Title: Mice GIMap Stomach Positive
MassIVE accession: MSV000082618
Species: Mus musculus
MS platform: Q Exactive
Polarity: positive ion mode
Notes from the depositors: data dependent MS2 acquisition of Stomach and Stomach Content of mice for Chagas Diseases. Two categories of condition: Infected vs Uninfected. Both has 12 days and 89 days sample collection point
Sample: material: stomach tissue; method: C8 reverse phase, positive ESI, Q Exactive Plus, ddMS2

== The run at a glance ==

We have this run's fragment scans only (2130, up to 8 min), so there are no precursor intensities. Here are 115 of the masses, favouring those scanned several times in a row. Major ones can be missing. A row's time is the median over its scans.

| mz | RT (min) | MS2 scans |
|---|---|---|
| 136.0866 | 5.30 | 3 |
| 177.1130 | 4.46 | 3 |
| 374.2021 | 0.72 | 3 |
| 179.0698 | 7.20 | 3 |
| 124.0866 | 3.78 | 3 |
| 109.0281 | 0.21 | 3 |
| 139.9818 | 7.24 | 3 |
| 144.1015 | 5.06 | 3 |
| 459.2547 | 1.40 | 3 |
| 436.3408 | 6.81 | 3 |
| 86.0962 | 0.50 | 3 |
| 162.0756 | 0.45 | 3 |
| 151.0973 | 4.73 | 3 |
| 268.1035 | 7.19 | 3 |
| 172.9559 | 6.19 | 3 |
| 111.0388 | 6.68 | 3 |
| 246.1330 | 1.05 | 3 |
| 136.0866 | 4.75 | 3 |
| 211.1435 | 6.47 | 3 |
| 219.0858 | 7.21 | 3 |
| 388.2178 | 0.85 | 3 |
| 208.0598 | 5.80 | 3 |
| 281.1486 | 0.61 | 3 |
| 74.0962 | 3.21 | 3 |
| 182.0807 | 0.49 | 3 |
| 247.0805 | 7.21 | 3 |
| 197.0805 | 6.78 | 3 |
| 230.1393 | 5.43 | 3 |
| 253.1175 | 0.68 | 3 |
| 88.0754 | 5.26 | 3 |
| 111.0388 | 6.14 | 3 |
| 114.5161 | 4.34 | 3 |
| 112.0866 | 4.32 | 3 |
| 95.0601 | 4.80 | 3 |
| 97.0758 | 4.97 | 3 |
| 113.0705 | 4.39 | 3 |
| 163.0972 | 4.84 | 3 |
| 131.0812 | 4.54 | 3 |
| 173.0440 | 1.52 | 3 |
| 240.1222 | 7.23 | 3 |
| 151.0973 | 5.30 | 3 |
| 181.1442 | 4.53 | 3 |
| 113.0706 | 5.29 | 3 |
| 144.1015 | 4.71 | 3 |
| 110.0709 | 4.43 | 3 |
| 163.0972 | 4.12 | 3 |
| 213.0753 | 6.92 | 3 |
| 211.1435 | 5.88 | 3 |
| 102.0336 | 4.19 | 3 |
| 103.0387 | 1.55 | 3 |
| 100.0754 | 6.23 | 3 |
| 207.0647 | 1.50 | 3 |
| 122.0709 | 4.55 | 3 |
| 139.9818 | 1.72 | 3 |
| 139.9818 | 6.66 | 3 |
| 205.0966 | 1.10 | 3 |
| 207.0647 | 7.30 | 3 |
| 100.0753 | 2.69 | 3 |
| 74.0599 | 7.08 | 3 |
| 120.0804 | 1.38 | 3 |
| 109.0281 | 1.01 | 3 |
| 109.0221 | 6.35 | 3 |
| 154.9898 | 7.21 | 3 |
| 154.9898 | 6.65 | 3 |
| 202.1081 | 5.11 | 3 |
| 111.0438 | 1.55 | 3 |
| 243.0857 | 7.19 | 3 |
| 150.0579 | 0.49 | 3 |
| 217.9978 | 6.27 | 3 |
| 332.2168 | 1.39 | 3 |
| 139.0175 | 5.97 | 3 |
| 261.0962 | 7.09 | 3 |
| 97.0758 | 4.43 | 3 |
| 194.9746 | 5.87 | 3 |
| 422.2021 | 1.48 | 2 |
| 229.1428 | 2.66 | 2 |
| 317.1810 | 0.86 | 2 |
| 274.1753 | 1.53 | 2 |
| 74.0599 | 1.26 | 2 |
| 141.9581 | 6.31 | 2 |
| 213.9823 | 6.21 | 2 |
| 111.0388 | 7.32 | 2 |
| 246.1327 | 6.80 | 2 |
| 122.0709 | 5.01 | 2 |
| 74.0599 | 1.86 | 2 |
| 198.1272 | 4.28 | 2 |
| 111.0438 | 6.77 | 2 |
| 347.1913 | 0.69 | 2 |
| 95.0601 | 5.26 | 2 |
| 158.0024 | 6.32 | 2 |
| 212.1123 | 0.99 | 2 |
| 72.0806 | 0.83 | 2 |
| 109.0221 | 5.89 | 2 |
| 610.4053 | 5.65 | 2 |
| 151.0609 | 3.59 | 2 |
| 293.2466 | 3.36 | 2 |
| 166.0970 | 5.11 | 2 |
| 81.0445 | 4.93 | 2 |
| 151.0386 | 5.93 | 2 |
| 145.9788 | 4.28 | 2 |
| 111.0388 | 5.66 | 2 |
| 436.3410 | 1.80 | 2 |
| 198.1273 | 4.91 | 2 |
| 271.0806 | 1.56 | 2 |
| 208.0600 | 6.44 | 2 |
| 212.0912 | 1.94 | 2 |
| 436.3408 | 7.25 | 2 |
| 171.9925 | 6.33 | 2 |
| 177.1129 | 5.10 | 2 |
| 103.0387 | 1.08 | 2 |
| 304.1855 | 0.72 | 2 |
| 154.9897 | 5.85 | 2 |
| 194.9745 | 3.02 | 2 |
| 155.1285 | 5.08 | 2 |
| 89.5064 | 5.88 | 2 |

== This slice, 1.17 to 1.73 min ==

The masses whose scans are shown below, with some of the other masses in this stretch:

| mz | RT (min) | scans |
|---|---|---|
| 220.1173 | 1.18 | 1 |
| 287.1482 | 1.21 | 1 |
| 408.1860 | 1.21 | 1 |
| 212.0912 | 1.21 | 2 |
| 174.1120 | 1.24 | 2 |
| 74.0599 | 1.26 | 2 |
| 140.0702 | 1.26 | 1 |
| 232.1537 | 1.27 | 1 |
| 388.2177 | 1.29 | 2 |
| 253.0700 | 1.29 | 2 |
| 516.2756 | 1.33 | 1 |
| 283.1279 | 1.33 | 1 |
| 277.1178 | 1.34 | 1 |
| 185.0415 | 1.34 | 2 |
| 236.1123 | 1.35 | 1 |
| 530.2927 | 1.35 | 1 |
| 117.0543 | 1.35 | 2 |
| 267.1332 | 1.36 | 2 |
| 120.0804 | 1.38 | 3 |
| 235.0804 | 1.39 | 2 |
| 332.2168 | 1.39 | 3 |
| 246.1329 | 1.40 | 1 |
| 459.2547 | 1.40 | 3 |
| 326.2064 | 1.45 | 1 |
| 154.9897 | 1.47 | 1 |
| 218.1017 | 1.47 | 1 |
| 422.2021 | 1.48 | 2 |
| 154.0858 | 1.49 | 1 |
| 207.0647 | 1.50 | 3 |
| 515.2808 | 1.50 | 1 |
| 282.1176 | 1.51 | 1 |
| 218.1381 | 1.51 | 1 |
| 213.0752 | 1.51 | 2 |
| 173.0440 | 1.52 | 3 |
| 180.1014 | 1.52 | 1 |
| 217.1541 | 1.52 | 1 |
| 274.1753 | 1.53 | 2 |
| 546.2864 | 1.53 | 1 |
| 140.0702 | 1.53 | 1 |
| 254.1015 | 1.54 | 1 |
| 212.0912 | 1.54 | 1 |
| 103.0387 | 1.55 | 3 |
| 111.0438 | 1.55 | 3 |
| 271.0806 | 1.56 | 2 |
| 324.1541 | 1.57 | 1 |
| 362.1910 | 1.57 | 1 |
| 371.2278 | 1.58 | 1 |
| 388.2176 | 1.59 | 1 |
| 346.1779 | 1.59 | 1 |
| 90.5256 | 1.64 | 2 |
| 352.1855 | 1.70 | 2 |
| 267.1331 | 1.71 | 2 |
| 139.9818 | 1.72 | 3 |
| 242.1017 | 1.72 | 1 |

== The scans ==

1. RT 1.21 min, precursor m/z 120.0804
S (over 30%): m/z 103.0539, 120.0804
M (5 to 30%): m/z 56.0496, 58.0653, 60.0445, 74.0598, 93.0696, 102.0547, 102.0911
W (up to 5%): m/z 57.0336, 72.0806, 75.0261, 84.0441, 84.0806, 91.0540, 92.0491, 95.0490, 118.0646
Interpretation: Ion formula C8H10N+; adduct and structure open.

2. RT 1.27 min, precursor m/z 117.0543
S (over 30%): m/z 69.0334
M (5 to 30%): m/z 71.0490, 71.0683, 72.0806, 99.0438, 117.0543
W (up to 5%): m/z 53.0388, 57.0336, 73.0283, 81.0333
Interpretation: Ion formula C5H9O3+; adduct and structure open. Estimated probability 1.00.
Annotated peaks: 117.0543: C5H9O3+ precursor; 99.0438: C5H7O2+ (H2O lost); 71.0490: C4H7O+ (CH2O2 lost); 69.0334: C4H5O+ (CH4O2 lost); 53.0388: C4H5+ (CH2O2 + H2O lost)

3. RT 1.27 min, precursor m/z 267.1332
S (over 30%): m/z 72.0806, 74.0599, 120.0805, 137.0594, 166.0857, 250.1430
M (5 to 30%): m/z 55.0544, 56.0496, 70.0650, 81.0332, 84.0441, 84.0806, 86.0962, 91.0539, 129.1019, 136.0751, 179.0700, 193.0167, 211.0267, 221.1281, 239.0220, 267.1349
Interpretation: [M+H]+ of C13H18N2O4. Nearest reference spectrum H-Thr-Phe-OH, CC(O)C(N)C(=O)NC(Cc1ccccc1)C(=O)O; the fit is partial, so an isomer is as likely. Compound class: Organic acids and derivatives > Carboxylic acids and derivatives.
Annotated peaks: 267.1349: C13H19N2O4+ precursor; 221.1281: C12H17N2O2+ (CH2O2 lost); 179.0700: C10H11O3+ (C3H8N2O lost); 166.0857: C9H12NO2+; 137.0594: C8H9O2+; 136.0751: C8H10NO+; 129.1019: C6H13N2O+; 120.0805: C8H10N+; 91.0539: C7H7+; 86.0962: C5H12N+; 84.0806: C5H10N+; 84.0441: C4H6NO+; 74.0599: C3H8NO+; 72.0806: C4H10N+; 70.0650: C4H8N+; 56.0496: C3H6N+

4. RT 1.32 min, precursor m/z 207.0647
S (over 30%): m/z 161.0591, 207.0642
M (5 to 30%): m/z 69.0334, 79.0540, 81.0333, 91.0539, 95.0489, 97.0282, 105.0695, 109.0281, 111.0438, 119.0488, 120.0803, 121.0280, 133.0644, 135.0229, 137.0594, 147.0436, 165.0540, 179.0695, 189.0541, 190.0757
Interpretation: Precursor ion composition C11H11O4+; no structure assigned.
Annotated peaks: 207.0642: C11H11O4+ precursor; 189.0541: C11H9O3+ (H2O lost); 179.0695: C10H11O3+ (CO lost); 165.0540: C9H9O3+ (C2H2O lost); 161.0591: C10H9O2+ (CH2O2 lost); 147.0436: C9H7O2+ (C2H4O2 lost); 137.0594: C8H9O2+ (C3H2O2 lost); 133.0644: C9H9O+ (C2H2O3 lost); 121.0280: C7H5O2+ (C4H6O2 lost); 119.0488: C8H7O+ (C3H4O3 lost); 111.0438: C6H7O2+ (C5H4O2 lost); 109.0281: C6H5O2+ (C5H6O2 lost); 105.0695: C8H9+; 97.0282: C5H5O2+; 95.0489: C6H7O+; 91.0539: C7H7+; 81.0333: C5H5O+; 79.0540: C6H7+; 69.0334: C4H5O+

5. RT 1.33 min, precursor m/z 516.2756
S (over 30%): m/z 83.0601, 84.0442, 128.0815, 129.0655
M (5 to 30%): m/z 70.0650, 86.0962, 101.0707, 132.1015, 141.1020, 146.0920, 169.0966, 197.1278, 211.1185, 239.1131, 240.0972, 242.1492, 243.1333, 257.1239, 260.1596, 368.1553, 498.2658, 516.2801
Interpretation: Ion C21H38N7O8+, likely [M+H]+ of C21H37N7O8; structure open. Estimated probability 0.94. Likely class: Polypeptides.
Possible structures for C21H37N7O8 [M+H]+ (probability): CC(C)CC(NC(=O)C(CCC(N)=O)NC(=O)C(CCC(N)=O)NC(=O)C(N)CCC(N)=O)C(=O)O (in silico), p=0.07; CCC(C)C(NC(=O)C(CCC(N)=O)NC(=O)C(CCC(N)=O)NC(=O)C(N)CCC(N)=O)C(=O)O (in silico), p=0.05; not listed, p=0.88
Annotated peaks: 516.2801: C21H38N7O8+ precursor; 498.2658: C21H36N7O7+ (H2O lost); 368.1553: C15H22N5O6+; 260.1596: C11H22N3O4+; 257.1239: C10H17N4O4+; 243.1333: C11H19N2O4+; 242.1492: C11H20N3O3+; 240.0972: C10H14N3O4+; 239.1131: C10H15N4O3+; 211.1185: C9H15N4O2+; 197.1278: C10H17N2O2+; 169.0966: C8H13N2O2+; 146.0920: C5H12N3O2+; 141.1020: C7H13N2O+; 132.1015: C6H14NO2+; 129.0655: C5H9N2O2+; 128.0815: C5H10N3O+; 101.0707: C4H9N2O+; 86.0962: C5H12N+; 84.0442: C4H6NO+; 83.0601: C4H7N2+; 70.0650: C4H8N+

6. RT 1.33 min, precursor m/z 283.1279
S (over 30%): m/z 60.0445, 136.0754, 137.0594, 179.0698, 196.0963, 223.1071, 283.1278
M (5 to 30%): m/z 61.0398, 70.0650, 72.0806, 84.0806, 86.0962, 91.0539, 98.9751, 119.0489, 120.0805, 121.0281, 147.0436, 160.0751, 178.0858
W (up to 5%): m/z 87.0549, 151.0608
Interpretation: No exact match. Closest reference: Ser-Tyr, NC(CO)C(=O)NC(Cc1ccc(O)cc1)C(=O)O ([M+H]+ 269.1132), shifted by +14.0157 (+CH2). (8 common, 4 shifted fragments) Formula C13H18N2O5, [M+H]+. Reads as one more CH2 (methylated form or homolog). The formula is firmer than the structure.
Annotated peaks: 283.1278: C13H19N2O5+ precursor; 223.1071: C11H15N2O3+ (C2H4O2 lost); 196.0963: C10H14NO3+ (C3H5NO2 lost); 179.0698: C10H11O3+; 178.0858: C10H12NO2+; 160.0751: C10H10NO+; 147.0436: C9H7O2+; 137.0594: C8H9O2+; 136.0754: C8H10NO+; 119.0489: C8H7O+; 87.0549: C3H7N2O+; 60.0445: C2H6NO+

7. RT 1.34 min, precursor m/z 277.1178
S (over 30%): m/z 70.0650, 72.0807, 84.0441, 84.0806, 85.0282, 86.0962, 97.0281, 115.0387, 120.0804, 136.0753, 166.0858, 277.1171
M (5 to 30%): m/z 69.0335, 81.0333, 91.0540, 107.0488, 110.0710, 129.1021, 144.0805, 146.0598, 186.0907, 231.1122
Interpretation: Best ion formula, uncertain: C14H17N2O4+. Estimated probability 0.53. Likely class: Carboxylic acids and derivatives.
Annotated peaks: 277.1171: C14H17N2O4+ precursor; 231.1122: C13H15N2O2+ (CH2O2 lost); 186.0907: C12H12NO+ (C2H5NO3 lost); 166.0858: C9H12NO2+; 146.0598: C9H8NO+; 144.0805: C10H10N+; 136.0753: C8H10NO+; 129.1021: C6H13N2O+; 120.0804: C8H10N+; 115.0387: C5H7O3+; 107.0488: C7H7O+; 97.0281: C5H5O2+; 91.0540: C7H7+; 86.0962: C5H12N+; 85.0282: C4H5O2+; 84.0806: C5H10N+; 84.0441: C4H6NO+; 81.0333: C5H5O+; 72.0807: C4H10N+; 70.0650: C4H8N+; 69.0335: C4H5O+

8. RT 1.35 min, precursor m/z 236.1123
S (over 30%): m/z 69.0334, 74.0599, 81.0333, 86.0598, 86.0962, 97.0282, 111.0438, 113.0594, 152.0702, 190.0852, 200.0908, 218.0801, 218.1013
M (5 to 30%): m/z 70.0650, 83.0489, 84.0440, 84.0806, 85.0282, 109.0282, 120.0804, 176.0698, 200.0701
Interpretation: Ion C9H18NO6+, likely [M+H]+ of C9H17NO6; structure open. Estimated probability 0.97.
Possible structures for C9H17NO6 [M+H]+ (probability): CC(=O)N(C)C1C(O)OC(CO)C(O)C1O, p=0.09; CCC(=O)NC1C(O)OC(CO)C(O)C1O, p=0.09; CC(=O)N(C)C(C=O)C(O)C(O)C(O)CO, p=0.08; N-[3,4,5-trihydroxy-6-(hydroxymethyl)oxan-2-yl]propanamide, CCC(=O)NC1OC(CO)C(O)C(O)C1O, p=0.06; CCC(=O)NC(C=O)C(O)C(O)C(O)CO, p=0.05; not listed, p=0.63
Annotated peaks: 218.1013: C9H16NO5+ (H2O lost); 200.0908: C9H14NO4+ (2 H2O lost); 152.0702: C8H10NO2+; 120.0804: C8H10N+; 113.0594: C6H9O2+; 111.0438: C6H7O2+; 109.0282: C6H5O2+; 97.0282: C5H5O2+; 86.0962: C5H12N+; 86.0598: C4H8NO+; 85.0282: C4H5O2+; 84.0806: C5H10N+; 84.0440: C4H6NO+; 83.0489: C5H7O+; 81.0333: C5H5O+; 74.0599: C3H8NO+; 70.0650: C4H8N+; 69.0334: C4H5O+

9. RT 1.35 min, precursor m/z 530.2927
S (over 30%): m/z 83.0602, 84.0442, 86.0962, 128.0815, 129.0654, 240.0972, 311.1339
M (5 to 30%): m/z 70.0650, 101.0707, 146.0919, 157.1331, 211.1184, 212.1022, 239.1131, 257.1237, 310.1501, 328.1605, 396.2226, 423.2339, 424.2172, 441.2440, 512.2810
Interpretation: Ion C22H40N7O8+, likely [M+H]+ of C22H39N7O8; structure open. Estimated probability 0.98. Likely class: Polypeptides.
Annotated peaks: 512.2810: C22H38N7O7+ (H2O lost); 441.2440: C19H33N6O6+ (C3H7NO2 lost); 424.2172: C19H30N5O6+; 423.2339: C19H31N6O5+; 396.2226: C18H30N5O5+; 328.1605: C13H22N5O5+; 311.1339: C13H19N4O5+; 310.1501: C13H20N5O4+; 257.1237: C10H17N4O4+; 240.0972: C10H14N3O4+; 239.1131: C10H15N4O3+; 212.1022: C9H14N3O3+; 211.1184: C9H15N4O2+; 157.1331: C8H17N2O+; 146.0919: C5H12N3O2+; 129.0654: C5H9N2O2+; 128.0815: C5H10N3O+; 101.0707: C4H9N2O+; 86.0962: C5H12N+; 84.0442: C4H6NO+; 83.0602: C4H7N2+; 70.0650: C4H8N+

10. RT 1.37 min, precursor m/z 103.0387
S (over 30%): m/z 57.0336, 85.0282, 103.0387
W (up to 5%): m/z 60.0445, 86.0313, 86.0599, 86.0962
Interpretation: Best ion formula, uncertain: C4H7O3+. Estimated probability 0.58.
Annotated peaks: 103.0387: C4H7O3+ precursor; 85.0282: C4H5O2+ (H2O lost); 57.0336: C3H5O+ (CH2O2 lost)

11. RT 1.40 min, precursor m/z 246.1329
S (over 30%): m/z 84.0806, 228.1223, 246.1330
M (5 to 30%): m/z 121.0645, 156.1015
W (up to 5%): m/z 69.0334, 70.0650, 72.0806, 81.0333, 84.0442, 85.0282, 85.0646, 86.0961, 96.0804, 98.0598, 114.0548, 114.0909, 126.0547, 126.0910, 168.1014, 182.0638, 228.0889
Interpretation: Ion formula C11H20NO5+; adduct and structure open. Estimated probability 0.99.
Annotated peaks: 246.1330: C11H20NO5+ precursor; 228.1223: C11H18NO4+ (H2O lost); 168.1014: C9H14NO2+ (C2H6O3 lost); 156.1015: C8H14NO2+ (C3H6O3 lost); 126.0910: C7H12NO+; 126.0547: C6H8NO2+; 121.0645: C8H9O+; 114.0909: C6H12NO+; 114.0548: C5H8NO2+; 98.0598: C5H8NO+; 96.0804: C6H10N+; 86.0961: C5H12N+; 85.0646: C5H9O+; 85.0282: C4H5O2+; 84.0806: C5H10N+; 84.0442: C4H6NO+; 81.0333: C5H5O+; 72.0806: C4H10N+; 70.0650: C4H8N+; 69.0334: C4H5O+

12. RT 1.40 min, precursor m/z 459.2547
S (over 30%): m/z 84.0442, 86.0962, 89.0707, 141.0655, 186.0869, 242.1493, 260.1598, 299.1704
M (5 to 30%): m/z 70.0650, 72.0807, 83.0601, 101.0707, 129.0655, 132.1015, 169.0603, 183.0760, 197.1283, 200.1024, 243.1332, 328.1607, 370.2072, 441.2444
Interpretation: Ion C19H35N6O7+, likely [M+H]+ of C19H34N6O7; structure open. Estimated probability 0.92.
Annotated peaks: 441.2444: C19H33N6O6+ (H2O lost); 370.2072: C16H28N5O5+ (C3H7NO2 lost); 328.1607: C13H22N5O5+; 299.1704: C13H23N4O4+; 260.1598: C11H22N3O4+; 243.1332: C11H19N2O4+; 242.1493: C11H20N3O3+; 200.1024: C8H14N3O3+; 197.1283: C10H17N2O2+; 186.0869: C7H12N3O3+; 183.0760: C8H11N2O3+; 169.0603: C7H9N2O3+; 141.0655: C6H9N2O2+; 132.1015: C6H14NO2+; 129.0655: C5H9N2O2+; 101.0707: C4H9N2O+; 89.0707: C3H9N2O+; 86.0962: C5H12N+; 84.0442: C4H6NO+; 83.0601: C4H7N2+; 72.0807: C4H10N+; 70.0650: C4H8N+

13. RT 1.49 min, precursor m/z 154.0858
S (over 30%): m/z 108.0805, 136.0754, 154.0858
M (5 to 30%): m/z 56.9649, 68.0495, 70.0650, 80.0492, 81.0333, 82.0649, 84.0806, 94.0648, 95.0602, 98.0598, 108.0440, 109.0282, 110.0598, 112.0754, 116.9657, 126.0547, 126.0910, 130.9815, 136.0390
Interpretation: Ion formula C8H12NO2+; adduct and structure open. Estimated probability 0.99.
Possible structures for C8H13NO3 [M+H-H2O]+ (probability): 4-oxo-4-pyrrolidin-2-ylbutanoic acid, O=C(O)CCC(=O)C1CCCN1, p=0.10; not listed, p=0.90
Annotated peaks: 154.0858: C8H12NO2+ precursor; 136.0754: C8H10NO+ (H2O lost); 126.0910: C7H12NO+ (CO lost); 126.0547: C6H8NO2+ (C2H4 lost); 112.0754: C6H10NO+ (C2H2O lost); 110.0598: C6H8NO+ (C2H4O lost); 109.0282: C6H5O2+ (C2H7N lost); 108.0805: C7H10N+ (CH2O2 lost); 108.0440: C6H6NO+ (C2H6O lost); 98.0598: C5H8NO+ (C3H4O lost); 94.0648: C6H8N+ (C2H4O2 lost); 84.0806: C5H10N+ (C3H2O2 lost); 82.0649: C5H8N+ (C3H4O2 lost); 81.0333: C5H5O+ (C3H7NO lost); 80.0492: C5H6N+ (C3H6O2 lost); 70.0650: C4H8N+ (C4H4O2 lost); 68.0495: C4H6N+ (C4H6O2 lost)

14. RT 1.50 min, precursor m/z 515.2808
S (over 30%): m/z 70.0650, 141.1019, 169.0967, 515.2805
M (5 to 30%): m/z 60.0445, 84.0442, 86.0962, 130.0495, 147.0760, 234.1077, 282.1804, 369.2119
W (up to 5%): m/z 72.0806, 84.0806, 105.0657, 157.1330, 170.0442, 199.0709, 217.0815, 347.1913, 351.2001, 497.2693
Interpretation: Ion C22H39N6O8+, likely [M+H]+ of C22H38N6O8; structure open. Estimated probability 1.00. Likely class: Polypeptides.
Possible structures for C22H38N6O8 [M+H]+ (probability): CC(C)CC(NC(=O)C(C)NC(=O)C1CCCN1)C(=O)NC(CO)C(=O)NC(CCC(N)=O)C(=O)O (in silico), p=0.15; not listed, p=0.85
Annotated peaks: 515.2805: C22H39N6O8+ precursor; 369.2119: C17H29N4O5+; 347.1913: C14H27N4O6+; 282.1804: C14H24N3O3+; 234.1077: C8H16N3O5+; 169.0967: C8H13N2O2+; 147.0760: C5H11N2O3+; 141.1019: C7H13N2O+; 130.0495: C5H8NO3+; 86.0962: C5H12N+; 84.0442: C4H6NO+; 70.0650: C4H8N+; 60.0445: C2H6NO+

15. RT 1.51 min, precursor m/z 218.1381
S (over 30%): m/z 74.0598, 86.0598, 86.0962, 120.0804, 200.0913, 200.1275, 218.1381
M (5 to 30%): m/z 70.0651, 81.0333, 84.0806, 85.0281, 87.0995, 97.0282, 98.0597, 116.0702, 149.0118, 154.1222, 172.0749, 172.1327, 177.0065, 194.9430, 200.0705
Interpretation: Ion formula C10H20NO4+; adduct and structure open. Estimated probability 0.99.
Annotated peaks: 218.1381: C10H20NO4+ precursor; 200.1275: C10H18NO3+ (H2O lost); 172.1327: C9H18NO2+ (CH2O2 lost); 154.1222: C9H16NO+ (CH2O2 + H2O lost); 120.0804: C8H10N+; 116.0702: C5H10NO2+; 98.0597: C5H8NO+; 97.0282: C5H5O2+; 86.0962: C5H12N+; 86.0598: C4H8NO+; 85.0281: C4H5O2+; 84.0806: C5H10N+; 81.0333: C5H5O+; 74.0598: C3H8NO+; 70.0651: C4H8N+

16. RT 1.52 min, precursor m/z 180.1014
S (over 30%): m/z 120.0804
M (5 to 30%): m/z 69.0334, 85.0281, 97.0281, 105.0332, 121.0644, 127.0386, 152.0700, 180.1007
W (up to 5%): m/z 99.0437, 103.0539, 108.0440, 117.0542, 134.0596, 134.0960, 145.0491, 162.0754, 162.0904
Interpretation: Ion C10H14NO2+, likely [M+H]+ of C10H13NO2; structure open. Estimated probability 0.84.
Possible structures for C10H13NO2 [M+H]+ (probability): Methyl l-phenylalaninate, COC(=O)C(N)Cc1ccccc1, p=0.37; not listed, p=0.63
Annotated peaks: 180.1007: C10H14NO2+ precursor; 152.0700: C8H10NO2+ (C2H4 lost); 121.0644: C8H9O+ (C2H5NO lost); 120.0804: C8H10N+ (C2H4O2 lost); 108.0440: C6H6NO+ (C4H8O lost); 105.0332: C7H5O+ (C3H9NO lost); 103.0539: C8H7+ (C2H7NO2 lost); 97.0281: C5H5O2+ (C5H9N lost); 85.0281: C4H5O2+ (C6H9N lost); 69.0334: C4H5O+

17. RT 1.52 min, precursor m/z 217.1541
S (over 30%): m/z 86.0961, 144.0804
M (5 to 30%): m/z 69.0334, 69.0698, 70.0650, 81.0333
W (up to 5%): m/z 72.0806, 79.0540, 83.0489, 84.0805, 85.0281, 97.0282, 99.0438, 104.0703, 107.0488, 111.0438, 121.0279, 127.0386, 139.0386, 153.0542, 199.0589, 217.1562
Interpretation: Ion C10H21N2O3+, likely [M+H]+ of C10H20N2O3; structure open. Estimated probability 0.94. Likely class: Carboxylic acids and derivatives.
Annotated peaks: 217.1562: C10H21N2O3+ precursor; 104.0703: C4H10NO2+; 86.0961: C5H12N+; 85.0281: C4H5O2+; 83.0489: C5H7O+; 81.0333: C5H5O+; 72.0806: C4H10N+; 70.0650: C4H8N+; 69.0698: C5H9+; 69.0334: C4H5O+

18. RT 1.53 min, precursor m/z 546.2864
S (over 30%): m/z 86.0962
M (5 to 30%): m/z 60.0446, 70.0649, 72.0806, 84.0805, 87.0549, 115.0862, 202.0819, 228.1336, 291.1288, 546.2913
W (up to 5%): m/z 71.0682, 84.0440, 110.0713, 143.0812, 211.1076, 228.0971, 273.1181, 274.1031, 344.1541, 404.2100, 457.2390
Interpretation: Ion C22H40N7O9+, likely [M+H]+ of C22H39N7O9; structure open. Estimated probability 0.97. Likely class: Polypeptides.
Possible structures for C22H39N7O9 [M+H]+ (probability): CC(C)CC(NC(=O)C(C)NC(=O)C(C)N)C(=O)NC(CC(N)=O)C(=O)NC(CO)C(=O)NC(C)C(=O)O (in silico), p=0.14; not listed, p=0.86
Annotated peaks: 546.2913: C22H40N7O9+ precursor; 291.1288: C10H19N4O6+; 228.1336: C10H18N3O3+; 202.0819: C7H12N3O4+; 115.0862: C5H11N2O+; 110.0713: C5H8N3+; 87.0549: C3H7N2O+; 86.0962: C5H12N+; 84.0805: C5H10N+; 84.0440: C4H6NO+; 72.0806: C4H10N+; 70.0649: C4H8N+; 60.0446: C2H6NO+

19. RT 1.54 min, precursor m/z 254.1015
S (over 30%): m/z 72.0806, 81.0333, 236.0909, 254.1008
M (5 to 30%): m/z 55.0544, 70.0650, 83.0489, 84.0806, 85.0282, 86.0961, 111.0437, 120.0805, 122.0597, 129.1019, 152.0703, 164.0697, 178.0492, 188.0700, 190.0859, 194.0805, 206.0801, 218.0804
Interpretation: Ion formula C12H16NO5+; adduct and structure open. Estimated probability 0.99.
Annotated peaks: 254.1008: C12H16NO5+ precursor; 236.0909: C12H14NO4+ (H2O lost); 218.0804: C12H12NO3+ (2 H2O lost); 206.0801: C11H12NO3+ (CH4O2 lost); 194.0805: C10H12NO3+ (C2H4O2 lost); 190.0859: C11H12NO2+ (CH2O2 + H2O lost); 188.0700: C11H10NO2+; 178.0492: C9H8NO3+ (C3H8O2 lost); 164.0697: C9H10NO2+ (C3H6O3 lost); 152.0703: C8H10NO2+; 122.0597: C7H8NO+; 120.0805: C8H10N+; 111.0437: C6H7O2+; 86.0961: C5H12N+; 85.0282: C4H5O2+; 84.0806: C5H10N+; 83.0489: C5H7O+; 81.0333: C5H5O+; 72.0806: C4H10N+; 70.0650: C4H8N+; 55.0544: C4H7+

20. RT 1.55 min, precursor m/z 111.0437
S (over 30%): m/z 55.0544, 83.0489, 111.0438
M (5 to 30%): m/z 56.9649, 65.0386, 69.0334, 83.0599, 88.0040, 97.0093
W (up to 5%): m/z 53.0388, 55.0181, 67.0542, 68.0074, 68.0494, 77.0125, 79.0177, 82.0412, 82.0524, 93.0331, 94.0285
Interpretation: Ion formula C6H7O2+; adduct and structure open. Estimated probability 1.00.
Annotated peaks: 111.0438: C6H7O2+ precursor; 83.0489: C5H7O+ (CO lost); 79.0177: C5H3O+ (CH4O lost); 69.0334: C4H5O+ (C2H2O lost); 67.0542: C5H7+ (CO2 lost); 65.0386: C5H5+ (CH2O2 lost); 55.0544: C4H7+ (C2O2 lost); 55.0181: C3H3O+ (C3H4O lost)

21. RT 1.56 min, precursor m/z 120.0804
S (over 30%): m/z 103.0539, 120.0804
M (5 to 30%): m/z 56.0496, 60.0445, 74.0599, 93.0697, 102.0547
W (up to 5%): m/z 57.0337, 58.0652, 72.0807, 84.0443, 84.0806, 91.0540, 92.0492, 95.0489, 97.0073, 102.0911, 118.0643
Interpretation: Ion formula C8H10N+; adduct and structure open. Possibly formed in the source. Estimated probability 1.00.
Annotated peaks: 120.0804: C8H10N+ precursor; 103.0539: C8H7+ (NH3 lost); 93.0697: C7H9+ (HCN lost); 91.0540: C7H7+ (CH3N lost); 56.0496: C3H6N+ (C5H4 lost)

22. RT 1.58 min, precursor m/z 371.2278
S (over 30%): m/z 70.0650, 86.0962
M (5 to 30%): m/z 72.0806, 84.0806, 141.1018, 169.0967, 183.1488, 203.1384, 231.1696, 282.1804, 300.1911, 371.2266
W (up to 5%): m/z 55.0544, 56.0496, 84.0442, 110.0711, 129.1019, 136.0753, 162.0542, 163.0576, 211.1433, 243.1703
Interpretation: Ion C17H31N4O5+, likely [M+H]+ of C17H30N4O5; structure open. Estimated probability 0.99. Likely class: Polypeptides.
Possible structures for C17H30N4O5 [M+H]+ (probability): CCC(C)C(NC(=O)C1CCCN1C(=O)C(C)N)C(=O)NC(C)C(=O)O (in silico), p=0.19; not listed, p=0.81
Annotated peaks: 371.2266: C17H31N4O5+ precursor; 300.1911: C14H26N3O4+ (C3H5NO lost); 282.1804: C14H24N3O3+ (C3H7NO2 lost); 231.1696: C11H23N2O3+; 203.1384: C9H19N2O3+; 183.1488: C10H19N2O+; 169.0967: C8H13N2O2+; 141.1018: C7H13N2O+; 110.0711: C5H8N3+; 86.0962: C5H12N+; 84.0806: C5H10N+; 72.0806: C4H10N+; 70.0650: C4H8N+

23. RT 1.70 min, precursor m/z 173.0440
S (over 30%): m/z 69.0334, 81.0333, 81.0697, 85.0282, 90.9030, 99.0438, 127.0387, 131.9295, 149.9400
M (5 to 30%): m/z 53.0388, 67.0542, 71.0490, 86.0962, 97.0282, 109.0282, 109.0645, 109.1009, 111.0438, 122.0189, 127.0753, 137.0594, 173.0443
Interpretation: Mass differences fit CH2O2 to 127.0387, CH2O2 + H2O to 109.0282, C2H2O3 to 99.0438. By mass alone: 127.0387 C6H7O3+, 111.0438 C6H7O2+, 109.0282 C6H5O2+, 99.0438 C5H7O2+, 97.0282 C5H5O2+, 85.0282 C4H5O2+, 81.0333 C5H5O+, 71.0490 C4H7O+, 69.0334 C4H5O+, 67.0542 C5H7+, 53.0388 C4H5+.

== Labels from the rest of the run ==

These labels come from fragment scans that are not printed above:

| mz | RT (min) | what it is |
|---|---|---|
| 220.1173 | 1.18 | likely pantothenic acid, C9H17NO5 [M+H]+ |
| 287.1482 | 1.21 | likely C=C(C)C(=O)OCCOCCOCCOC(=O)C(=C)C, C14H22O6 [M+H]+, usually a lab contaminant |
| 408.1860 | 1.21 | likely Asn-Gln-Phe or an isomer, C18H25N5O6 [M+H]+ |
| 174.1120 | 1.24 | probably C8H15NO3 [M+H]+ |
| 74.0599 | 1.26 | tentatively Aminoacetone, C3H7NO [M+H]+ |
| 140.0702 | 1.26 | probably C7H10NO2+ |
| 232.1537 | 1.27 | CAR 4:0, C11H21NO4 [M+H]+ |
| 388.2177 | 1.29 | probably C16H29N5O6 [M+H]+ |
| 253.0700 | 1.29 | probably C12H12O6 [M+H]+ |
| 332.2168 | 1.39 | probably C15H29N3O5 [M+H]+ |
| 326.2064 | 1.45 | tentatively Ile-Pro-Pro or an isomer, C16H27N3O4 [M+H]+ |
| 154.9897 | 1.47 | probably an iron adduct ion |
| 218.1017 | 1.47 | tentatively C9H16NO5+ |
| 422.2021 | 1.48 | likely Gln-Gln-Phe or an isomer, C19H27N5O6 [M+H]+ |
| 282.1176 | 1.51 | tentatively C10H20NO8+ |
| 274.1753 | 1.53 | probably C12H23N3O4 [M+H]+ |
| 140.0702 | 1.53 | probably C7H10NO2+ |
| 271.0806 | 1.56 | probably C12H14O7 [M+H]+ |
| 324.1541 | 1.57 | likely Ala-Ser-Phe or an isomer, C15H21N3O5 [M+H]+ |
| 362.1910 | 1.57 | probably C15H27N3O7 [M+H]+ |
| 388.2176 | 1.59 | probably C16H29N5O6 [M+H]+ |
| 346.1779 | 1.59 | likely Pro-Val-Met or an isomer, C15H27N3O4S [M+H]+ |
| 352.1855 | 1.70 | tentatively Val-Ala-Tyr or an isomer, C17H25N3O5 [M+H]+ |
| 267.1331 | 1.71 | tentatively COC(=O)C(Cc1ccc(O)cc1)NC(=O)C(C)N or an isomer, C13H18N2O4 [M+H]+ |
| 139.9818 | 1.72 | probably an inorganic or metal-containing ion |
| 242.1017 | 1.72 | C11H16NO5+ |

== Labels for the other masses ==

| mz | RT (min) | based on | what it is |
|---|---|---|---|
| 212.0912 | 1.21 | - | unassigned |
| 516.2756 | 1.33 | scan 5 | probably C21H37N7O8 [M+H]+ |
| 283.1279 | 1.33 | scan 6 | probably C13H18N2O5 [M+H]+ |
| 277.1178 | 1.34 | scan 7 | tentatively C14H17N2O4+ |
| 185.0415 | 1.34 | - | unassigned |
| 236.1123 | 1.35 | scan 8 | probably C9H17NO6 [M+H]+ |
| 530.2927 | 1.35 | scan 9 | probably C22H39N7O8 [M+H]+ |
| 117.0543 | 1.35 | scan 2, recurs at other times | C5H9O3+ (perhaps background, or a peak's tail) |
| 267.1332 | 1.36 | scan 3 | tentatively H-Thr-Phe-OH or an isomer, C13H18N2O4 [M+H]+ |
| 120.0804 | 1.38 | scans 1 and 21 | probably C8H10N+ |
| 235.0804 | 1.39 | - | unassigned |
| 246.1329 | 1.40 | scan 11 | C11H20NO5+ |
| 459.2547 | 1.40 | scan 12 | probably C19H34N6O7 [M+H]+ |
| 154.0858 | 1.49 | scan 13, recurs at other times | C8H12NO2+ (perhaps background, or a peak's tail) |
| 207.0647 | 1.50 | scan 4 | C11H11O4+ |
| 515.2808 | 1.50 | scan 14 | probably C22H38N6O8 [M+H]+ |
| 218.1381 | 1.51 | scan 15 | C10H20NO4+ |
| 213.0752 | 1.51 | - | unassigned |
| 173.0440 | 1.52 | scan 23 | unassigned |
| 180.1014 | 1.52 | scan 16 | probably C10H13NO2 [M+H]+ |
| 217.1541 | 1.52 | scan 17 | probably C10H20N2O3 [M+H]+ |
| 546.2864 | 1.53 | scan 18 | probably C22H39N7O9 [M+H]+ |
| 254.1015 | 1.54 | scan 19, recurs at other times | C12H16NO5+ (perhaps background, or a peak's tail) |
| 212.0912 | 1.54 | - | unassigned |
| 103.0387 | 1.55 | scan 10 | tentatively C4H7O3+ |
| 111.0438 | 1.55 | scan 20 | C6H7O2+ |
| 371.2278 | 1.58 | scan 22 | probably C17H30N4O5 [M+H]+ |
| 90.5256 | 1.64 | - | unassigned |